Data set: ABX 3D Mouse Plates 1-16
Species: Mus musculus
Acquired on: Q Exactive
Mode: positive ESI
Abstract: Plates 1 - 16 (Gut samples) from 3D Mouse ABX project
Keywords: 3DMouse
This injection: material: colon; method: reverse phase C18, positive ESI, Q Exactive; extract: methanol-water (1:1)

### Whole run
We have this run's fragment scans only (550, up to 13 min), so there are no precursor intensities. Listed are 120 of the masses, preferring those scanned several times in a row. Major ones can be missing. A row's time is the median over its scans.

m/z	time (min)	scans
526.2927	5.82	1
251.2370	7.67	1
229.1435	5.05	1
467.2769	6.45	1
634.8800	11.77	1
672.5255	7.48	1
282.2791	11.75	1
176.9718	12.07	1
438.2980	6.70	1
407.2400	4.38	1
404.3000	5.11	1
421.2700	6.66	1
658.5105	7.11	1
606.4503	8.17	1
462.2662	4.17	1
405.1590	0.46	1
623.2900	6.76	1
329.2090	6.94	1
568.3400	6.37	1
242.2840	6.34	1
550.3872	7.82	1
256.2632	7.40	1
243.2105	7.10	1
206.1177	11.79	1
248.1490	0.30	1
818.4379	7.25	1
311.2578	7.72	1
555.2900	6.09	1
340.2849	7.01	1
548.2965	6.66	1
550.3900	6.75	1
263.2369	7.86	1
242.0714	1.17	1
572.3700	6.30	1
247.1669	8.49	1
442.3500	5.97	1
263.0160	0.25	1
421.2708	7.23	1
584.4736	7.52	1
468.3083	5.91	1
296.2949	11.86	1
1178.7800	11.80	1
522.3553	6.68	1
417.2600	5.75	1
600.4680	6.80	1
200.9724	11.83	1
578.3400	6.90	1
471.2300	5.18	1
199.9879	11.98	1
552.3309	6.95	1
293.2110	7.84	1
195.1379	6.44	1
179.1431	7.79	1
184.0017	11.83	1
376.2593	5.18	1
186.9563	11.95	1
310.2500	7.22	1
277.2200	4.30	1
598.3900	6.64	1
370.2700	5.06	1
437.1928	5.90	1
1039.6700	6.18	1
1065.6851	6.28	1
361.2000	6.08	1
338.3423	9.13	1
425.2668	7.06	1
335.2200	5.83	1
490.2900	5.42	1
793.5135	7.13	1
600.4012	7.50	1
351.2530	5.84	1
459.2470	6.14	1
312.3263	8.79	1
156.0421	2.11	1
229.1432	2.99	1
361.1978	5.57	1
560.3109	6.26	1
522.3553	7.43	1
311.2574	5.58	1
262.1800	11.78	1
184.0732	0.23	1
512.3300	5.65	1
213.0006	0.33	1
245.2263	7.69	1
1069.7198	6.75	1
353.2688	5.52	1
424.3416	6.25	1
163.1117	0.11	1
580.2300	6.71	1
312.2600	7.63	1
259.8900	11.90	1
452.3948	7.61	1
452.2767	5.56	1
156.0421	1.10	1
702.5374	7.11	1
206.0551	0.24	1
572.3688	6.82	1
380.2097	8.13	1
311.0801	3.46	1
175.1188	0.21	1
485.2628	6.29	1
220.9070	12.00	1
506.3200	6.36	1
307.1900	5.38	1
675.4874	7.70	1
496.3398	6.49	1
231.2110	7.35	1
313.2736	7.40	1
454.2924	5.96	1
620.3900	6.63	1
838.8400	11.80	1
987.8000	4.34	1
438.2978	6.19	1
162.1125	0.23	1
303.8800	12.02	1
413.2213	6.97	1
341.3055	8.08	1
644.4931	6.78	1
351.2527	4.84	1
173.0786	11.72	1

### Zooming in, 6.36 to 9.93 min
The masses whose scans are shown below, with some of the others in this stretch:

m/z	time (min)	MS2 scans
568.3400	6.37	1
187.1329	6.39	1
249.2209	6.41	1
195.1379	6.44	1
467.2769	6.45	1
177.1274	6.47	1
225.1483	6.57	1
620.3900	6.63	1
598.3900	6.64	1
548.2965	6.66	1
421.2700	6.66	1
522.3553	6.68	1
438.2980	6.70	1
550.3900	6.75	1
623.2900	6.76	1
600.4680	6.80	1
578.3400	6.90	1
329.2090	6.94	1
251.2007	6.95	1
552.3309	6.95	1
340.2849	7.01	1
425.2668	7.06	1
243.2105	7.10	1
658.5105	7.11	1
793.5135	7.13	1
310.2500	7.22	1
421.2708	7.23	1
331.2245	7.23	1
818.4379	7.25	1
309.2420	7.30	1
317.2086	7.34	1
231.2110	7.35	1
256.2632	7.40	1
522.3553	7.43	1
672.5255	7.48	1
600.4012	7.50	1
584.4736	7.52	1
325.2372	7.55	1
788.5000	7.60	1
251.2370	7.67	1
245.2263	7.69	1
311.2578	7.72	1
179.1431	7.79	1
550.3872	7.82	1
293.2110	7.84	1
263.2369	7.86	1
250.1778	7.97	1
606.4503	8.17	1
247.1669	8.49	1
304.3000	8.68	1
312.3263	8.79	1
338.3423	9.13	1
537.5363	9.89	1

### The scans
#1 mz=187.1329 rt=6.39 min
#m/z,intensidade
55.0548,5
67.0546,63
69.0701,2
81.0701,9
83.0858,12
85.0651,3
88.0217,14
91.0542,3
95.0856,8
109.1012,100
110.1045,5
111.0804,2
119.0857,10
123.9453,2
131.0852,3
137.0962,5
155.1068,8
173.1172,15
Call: C10H19O3+; most likely C10H18O3 as [M+H]+. No structure assigned.
Annotated peaks:
- 55.0548 C4H7+
- 67.0546 C5H7+
- 81.0701 C6H9+
- 83.0858 C6H11+
- 95.0856 C7H11+
- 109.1012 C8H13+
- 119.0857 C9H11+
- 137.0962 C9H13O+
- 155.1068 C9H15O2+
- 173.1172 C9H17O3+
Possible structures for C10H18O3 [M+H]+ (probability):
- 33% Methyl 9-oxononanoate, COC(=O)CCCCCCCC=O
- 67% other

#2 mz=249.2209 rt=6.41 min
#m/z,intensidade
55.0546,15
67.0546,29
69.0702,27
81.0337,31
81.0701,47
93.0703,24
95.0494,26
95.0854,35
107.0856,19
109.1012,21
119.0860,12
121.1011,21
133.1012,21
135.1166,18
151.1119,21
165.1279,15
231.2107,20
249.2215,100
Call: Ion formula C17H29O+; adduct and structure open.
Annotated peaks:
- 55.0546 C4H7+
- 67.0546 C5H7+
- 69.0702 C5H9+
- 81.0337 C5H5O+
- 81.0701 C6H9+
- 93.0703 C7H9+
- 95.0494 C6H7O+
- 95.0854 C7H11+
- 107.0856 C8H11+
- 109.1012 C8H13+
- 119.0860 C9H11+
- 121.1011 C9H13+
- 133.1012 C10H13+
- 135.1166 C10H15+
- 151.1119 C10H15O+
- 165.1279 C11H17O+
- 231.2107 C17H27+
- 249.2215 C17H29O+ (precursor)

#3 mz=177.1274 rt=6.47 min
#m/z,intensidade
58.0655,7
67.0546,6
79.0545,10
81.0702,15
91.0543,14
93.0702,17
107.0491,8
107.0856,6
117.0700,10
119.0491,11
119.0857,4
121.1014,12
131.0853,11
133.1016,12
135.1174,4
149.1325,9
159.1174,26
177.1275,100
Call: Ion formula C12H17O+; adduct and structure open.
Annotated peaks:
- 67.0546 C5H7+
- 79.0545 C6H7+
- 81.0702 C6H9+
- 91.0543 C7H7+
- 93.0702 C7H9+
- 107.0491 C7H7O+
- 107.0856 C8H11+
- 117.0700 C9H9+
- 119.0491 C8H7O+
- 119.0857 C9H11+
- 121.1014 C9H13+
- 131.0853 C10H11+
- 133.1016 C10H13+
- 135.1174 C10H15+
- 149.1325 C11H17+
- 159.1174 C12H15+
- 177.1275 C12H17O+ (precursor)

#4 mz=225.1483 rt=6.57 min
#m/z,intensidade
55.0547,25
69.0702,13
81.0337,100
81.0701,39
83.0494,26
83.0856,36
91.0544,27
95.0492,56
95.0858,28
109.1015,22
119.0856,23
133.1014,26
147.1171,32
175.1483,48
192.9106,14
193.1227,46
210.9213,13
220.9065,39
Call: C13H21O3+; most likely C13H20O3 as [M+H]+. No structure assigned.
Annotated peaks:
- 55.0547 C4H7+
- 69.0702 C5H9+
- 81.0337 C5H5O+
- 81.0701 C6H9+
- 83.0494 C5H7O+
- 83.0856 C6H11+
- 91.0544 C7H7+
- 95.0492 C6H7O+
- 95.0858 C7H11+
- 109.1015 C8H13+
- 119.0856 C9H11+
- 133.1014 C10H13+
- 147.1171 C11H15+
- 193.1227 C12H17O2+
Possible structures for C13H20O3 [M+H]+ (probability):
- 46% methyl 8-(furan-2-yl)octanoate, COC(=O)CCCCCCCc1ccco1
- 4% 1-(furan-2-yl)-6-methoxy-6-methylheptan-3-one, COC(C)(C)CCC(=O)CCc1ccco1
- 50% other

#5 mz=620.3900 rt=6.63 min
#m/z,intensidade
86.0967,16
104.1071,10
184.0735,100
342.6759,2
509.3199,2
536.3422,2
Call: Ion formula C31H59NO9P+; adduct and structure open. Class: Glycerophospholipids.
Annotated peaks:
- 86.0967 C5H12N+
- 104.1071 C5H14NO+
- 184.0735 C5H15NO4P+

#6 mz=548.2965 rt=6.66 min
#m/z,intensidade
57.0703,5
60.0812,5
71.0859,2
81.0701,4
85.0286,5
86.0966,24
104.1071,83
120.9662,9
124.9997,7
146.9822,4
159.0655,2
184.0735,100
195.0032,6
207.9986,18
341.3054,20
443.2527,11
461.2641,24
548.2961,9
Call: Ion formula C24H48NNaO9P+; adduct and structure open. Class: Glycerophospholipids.
Annotated peaks:
- 57.0703 C4H9+
- 60.0812 C3H10N+
- 85.0286 C4H5O2+
- 86.0966 C5H12N+
- 104.1071 C5H14NO+
- 195.0032 C3H9NaO6P+
- 207.9986 C3H8NNaO6P+
- 341.3054 C21H41O3+
- 443.2527 C21H41NaO6P+
- 461.2641 C21H43NaO7P+
- 548.2961 C24H48NNaO9P+ (precursor)

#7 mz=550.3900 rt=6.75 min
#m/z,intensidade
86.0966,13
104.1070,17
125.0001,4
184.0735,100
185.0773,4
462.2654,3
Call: By mass alone: 104.1070 C5H14NO+, 86.0966 C5H12N+. Often a marker: 104.1070 (choline); isomers are possible.

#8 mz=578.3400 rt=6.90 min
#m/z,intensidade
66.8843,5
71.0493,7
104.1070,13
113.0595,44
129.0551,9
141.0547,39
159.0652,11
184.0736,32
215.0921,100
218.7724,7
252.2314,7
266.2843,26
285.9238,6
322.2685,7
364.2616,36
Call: By mass alone: 159.0652 C7H11O4+, 141.0547 C7H9O3+, 129.0551 C6H9O3+, 113.0595 C6H9O2+, 104.1070 C5H14NO+, 71.0493 C4H7O+.

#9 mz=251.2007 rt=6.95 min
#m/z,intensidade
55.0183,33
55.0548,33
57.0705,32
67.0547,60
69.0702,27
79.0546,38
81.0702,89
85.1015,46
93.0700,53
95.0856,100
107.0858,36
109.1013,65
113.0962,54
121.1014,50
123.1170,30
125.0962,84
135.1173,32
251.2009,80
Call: Ion formula C16H27O2+; adduct and structure open.
Annotated peaks:
- 55.0183 C3H3O+
- 55.0548 C4H7+
- 57.0705 C4H9+
- 67.0547 C5H7+
- 69.0702 C5H9+
- 79.0546 C6H7+
- 81.0702 C6H9+
- 85.1015 C6H13+
- 93.0700 C7H9+
- 95.0856 C7H11+
- 107.0858 C8H11+
- 109.1013 C8H13+
- 113.0962 C7H13O+
- 121.1014 C9H13+
- 123.1170 C9H15+
- 125.0962 C8H13O+
- 135.1173 C10H15+
- 251.2009 C16H27O2+ (precursor)

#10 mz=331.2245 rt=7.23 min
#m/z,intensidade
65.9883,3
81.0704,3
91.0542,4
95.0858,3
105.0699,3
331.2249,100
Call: Ion formula C19H32NaO3+; adduct and structure open. This ion alone may not settle the call.
Annotated peaks:
- 81.0704 C6H9+
- 91.0542 C7H7+
- 95.0858 C7H11+
- 105.0699 C8H9+
- 331.2249 C19H32NaO3+ (precursor)

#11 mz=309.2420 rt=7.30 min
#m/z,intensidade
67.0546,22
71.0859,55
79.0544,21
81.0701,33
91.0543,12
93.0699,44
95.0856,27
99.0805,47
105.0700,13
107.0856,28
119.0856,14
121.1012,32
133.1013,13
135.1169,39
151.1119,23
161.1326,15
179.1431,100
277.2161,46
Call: A weak lead: FA 18:3;O methyl ester, C19H32O3, [M+H]+.
Annotated peaks:
- 67.0546 C5H7+
- 71.0859 C5H11+
- 79.0544 C6H7+
- 81.0701 C6H9+
- 91.0543 C7H7+
- 93.0699 C7H9+
- 95.0856 C7H11+
- 99.0805 C6H11O+
- 105.0700 C8H9+
- 107.0856 C8H11+
- 119.0856 C9H11+
- 121.1012 C9H13+
- 133.1013 C10H13+
- 135.1169 C10H15+
- 151.1119 C10H15O+
- 161.1326 C12H17+
- 179.1431 C12H19O+
- 277.2161 C18H29O2+

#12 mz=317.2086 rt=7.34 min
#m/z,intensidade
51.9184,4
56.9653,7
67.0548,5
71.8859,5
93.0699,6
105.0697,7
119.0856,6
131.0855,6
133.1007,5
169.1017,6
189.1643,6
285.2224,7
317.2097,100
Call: Ion formula C18H30NaO3+; adduct and structure open. This ion alone may not settle the call.
Annotated peaks:
- 67.0548 C5H7+
- 93.0699 C7H9+
- 105.0697 C8H9+
- 119.0856 C9H11+
- 131.0855 C10H11+
- 133.1007 C10H13+
- 169.1017 C13H13+
- 189.1643 C14H21+
- 317.2097 C18H30NaO3+ (precursor)

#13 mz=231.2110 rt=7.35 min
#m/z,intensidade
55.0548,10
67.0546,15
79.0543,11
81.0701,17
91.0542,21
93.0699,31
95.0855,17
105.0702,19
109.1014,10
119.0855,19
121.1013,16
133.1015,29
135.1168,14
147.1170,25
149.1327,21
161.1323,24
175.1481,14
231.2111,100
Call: Ion formula C17H27+; adduct and structure open.
Annotated peaks:
- 55.0548 C4H7+
- 67.0546 C5H7+
- 79.0543 C6H7+
- 81.0701 C6H9+
- 91.0542 C7H7+
- 93.0699 C7H9+
- 95.0855 C7H11+
- 105.0702 C8H9+
- 109.1014 C8H13+
- 119.0855 C9H11+
- 121.1013 C9H13+
- 133.1015 C10H13+
- 135.1168 C10H15+
- 147.1170 C11H15+
- 149.1327 C11H17+
- 161.1323 C12H17+
- 175.1481 C13H19+
- 231.2111 C17H27+ (precursor)

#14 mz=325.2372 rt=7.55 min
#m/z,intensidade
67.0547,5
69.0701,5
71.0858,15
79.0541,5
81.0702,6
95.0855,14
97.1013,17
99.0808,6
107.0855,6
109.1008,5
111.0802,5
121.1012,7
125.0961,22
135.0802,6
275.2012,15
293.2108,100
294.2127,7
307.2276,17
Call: A weak lead: FA 18:3;O2 methyl ester, C19H32O4, [M+H]+.
Annotated peaks:
- 67.0547 C5H7+
- 69.0701 C5H9+
- 71.0858 C5H11+
- 79.0541 C6H7+
- 81.0702 C6H9+
- 95.0855 C7H11+
- 97.1013 C7H13+
- 99.0808 C6H11O+
- 107.0855 C8H11+
- 109.1008 C8H13+
- 111.0802 C7H11O+
- 121.1012 C9H13+
- 125.0961 C8H13O+
- 135.0802 C9H11O+
- 275.2012 C18H27O2+
- 293.2108 C18H29O3+
- 307.2276 C19H31O3+

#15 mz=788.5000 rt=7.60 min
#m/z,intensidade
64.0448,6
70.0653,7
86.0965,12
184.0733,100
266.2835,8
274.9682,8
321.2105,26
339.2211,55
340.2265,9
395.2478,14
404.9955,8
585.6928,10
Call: By mass alone: 86.0965 C5H12N+, 70.0653 C4H8N+.

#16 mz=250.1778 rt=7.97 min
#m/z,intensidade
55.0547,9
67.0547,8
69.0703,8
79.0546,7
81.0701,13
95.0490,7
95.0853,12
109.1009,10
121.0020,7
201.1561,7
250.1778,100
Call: Ion formula C13H25NNaO2+; adduct and structure open. This ion alone may not settle the call.
Annotated peaks:
- 55.0547 C4H7+
- 67.0547 C5H7+
- 69.0703 C5H9+
- 79.0546 C6H7+
- 81.0701 C6H9+
- 95.0490 C6H7O+
- 95.0853 C7H11+
- 109.1009 C8H13+
- 250.1778 C13H25NNaO2+ (precursor)

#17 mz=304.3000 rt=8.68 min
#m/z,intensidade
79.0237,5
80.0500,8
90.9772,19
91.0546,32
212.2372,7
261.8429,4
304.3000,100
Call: C21H38N+; most likely C21H38N as [M]+. No structure assigned.
Annotated peaks:
- 80.0500 C5H6N+
- 91.0546 C7H7+
- 212.2372 C14H30N+
- 304.3000 C21H38N+ (precursor)

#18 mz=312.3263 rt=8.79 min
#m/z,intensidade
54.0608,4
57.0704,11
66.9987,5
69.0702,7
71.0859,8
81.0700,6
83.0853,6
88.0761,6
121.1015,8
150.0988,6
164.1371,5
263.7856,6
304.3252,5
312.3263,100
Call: Ion formula C20H42NO+; adduct and structure open.
Annotated peaks:
- 57.0704 C4H9+
- 69.0702 C5H9+
- 71.0859 C5H11+
- 81.0700 C6H9+
- 83.0853 C6H11+
- 88.0761 C4H10NO+
- 121.1015 C9H13+
- 312.3263 C20H42NO+ (precursor)

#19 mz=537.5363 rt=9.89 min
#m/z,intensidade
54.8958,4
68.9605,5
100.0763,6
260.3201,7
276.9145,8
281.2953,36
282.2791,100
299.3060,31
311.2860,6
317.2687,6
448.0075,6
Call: Tentatively N-[2-(hexadecanoylamino)ethyl]hexadecanamide, CCCCCCCCCCCCCCCC(=O)NCCNC(=O)CCCCCCCCCCCCCCC or a related isomer (C34H68N2O2, [M+H]+). Class: Fatty Acyls.
Annotated peaks:
- 100.0763 C5H10NO+
- 281.2953 C18H37N2+
- 282.2791 C18H36NO+
- 299.3060 C18H39N2O+
Possible structures for C34H68N2O2 [M+H]+ (probability):
- 41% N-[2-(hexadecanoylamino)ethyl]hexadecanamide, CCCCCCCCCCCCCCCC(=O)NCCNC(=O)CCCCCCCCCCCCCCC
- 4% 2-hexyl-N-[2-(2-hexyldecanoylamino)ethyl]decanamide, CCCCCCCCC(CCCCCC)C(=O)NCCNC(=O)C(CCCCCC)CCCCCCCC
- 55% other

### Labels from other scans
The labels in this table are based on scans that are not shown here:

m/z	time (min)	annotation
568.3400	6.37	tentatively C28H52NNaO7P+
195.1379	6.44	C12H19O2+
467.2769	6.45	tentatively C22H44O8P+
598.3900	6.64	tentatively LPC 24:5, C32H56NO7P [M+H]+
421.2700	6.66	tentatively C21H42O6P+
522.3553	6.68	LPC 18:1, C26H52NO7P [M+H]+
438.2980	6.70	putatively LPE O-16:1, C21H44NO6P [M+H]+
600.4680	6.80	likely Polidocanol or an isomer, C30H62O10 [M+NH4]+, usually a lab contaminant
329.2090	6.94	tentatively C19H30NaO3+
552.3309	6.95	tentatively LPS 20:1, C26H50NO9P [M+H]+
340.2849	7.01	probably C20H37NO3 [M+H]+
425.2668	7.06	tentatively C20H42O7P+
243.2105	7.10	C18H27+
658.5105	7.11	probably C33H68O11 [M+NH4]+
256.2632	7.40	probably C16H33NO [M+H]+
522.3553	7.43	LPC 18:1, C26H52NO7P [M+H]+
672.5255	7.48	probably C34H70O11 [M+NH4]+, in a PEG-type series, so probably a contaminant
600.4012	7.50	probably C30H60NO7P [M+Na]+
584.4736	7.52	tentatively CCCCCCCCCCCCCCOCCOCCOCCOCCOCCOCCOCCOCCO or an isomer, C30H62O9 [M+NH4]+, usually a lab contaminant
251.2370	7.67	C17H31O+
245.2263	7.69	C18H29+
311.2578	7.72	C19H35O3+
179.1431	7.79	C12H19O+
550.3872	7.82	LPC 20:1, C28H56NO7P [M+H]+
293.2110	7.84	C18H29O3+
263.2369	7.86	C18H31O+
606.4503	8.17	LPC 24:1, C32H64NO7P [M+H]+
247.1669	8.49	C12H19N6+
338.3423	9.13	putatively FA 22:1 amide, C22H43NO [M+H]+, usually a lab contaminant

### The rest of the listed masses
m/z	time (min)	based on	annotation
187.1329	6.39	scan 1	probably C10H18O3 [M+H]+
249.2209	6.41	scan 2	C17H29O+
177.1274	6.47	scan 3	C12H17O+
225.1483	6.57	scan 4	probably C13H20O3 [M+H]+
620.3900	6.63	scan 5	C31H59NO9P+
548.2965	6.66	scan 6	C24H48NNaO9P+
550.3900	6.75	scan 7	unassigned
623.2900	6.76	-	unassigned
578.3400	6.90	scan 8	unassigned
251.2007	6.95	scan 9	C16H27O2+
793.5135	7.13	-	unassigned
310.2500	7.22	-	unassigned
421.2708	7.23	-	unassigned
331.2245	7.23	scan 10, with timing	probably [M+Na]+ of the molecule that gives 309.2420 (tentatively FA 18:3;O methyl ester)
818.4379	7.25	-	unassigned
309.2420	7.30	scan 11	tentatively FA 18:3;O methyl ester, C19H32O3 [M+H]+
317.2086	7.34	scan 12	probably C18H30NaO3+
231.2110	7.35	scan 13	C17H27+
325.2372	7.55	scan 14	tentatively FA 18:3;O2 methyl ester, C19H32O4 [M+H]+
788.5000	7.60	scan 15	unassigned
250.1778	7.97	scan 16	probably C13H25NNaO2+
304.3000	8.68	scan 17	probably C21H38N [M]+
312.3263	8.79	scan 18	C20H42NO+
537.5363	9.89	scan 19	tentatively N-[2-(hexadecanoylamino)ethyl]hexadecanamide or an isomer, C34H68N2O2 [M+H]+, usually a lab contaminant

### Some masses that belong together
- At 7.30 min, 2 masses probably come from one molecule, tentatively FA 18:3;O methyl ester (C19H32O3): 309.2420 [M+H]+ and 331.2245 [M+Na]+.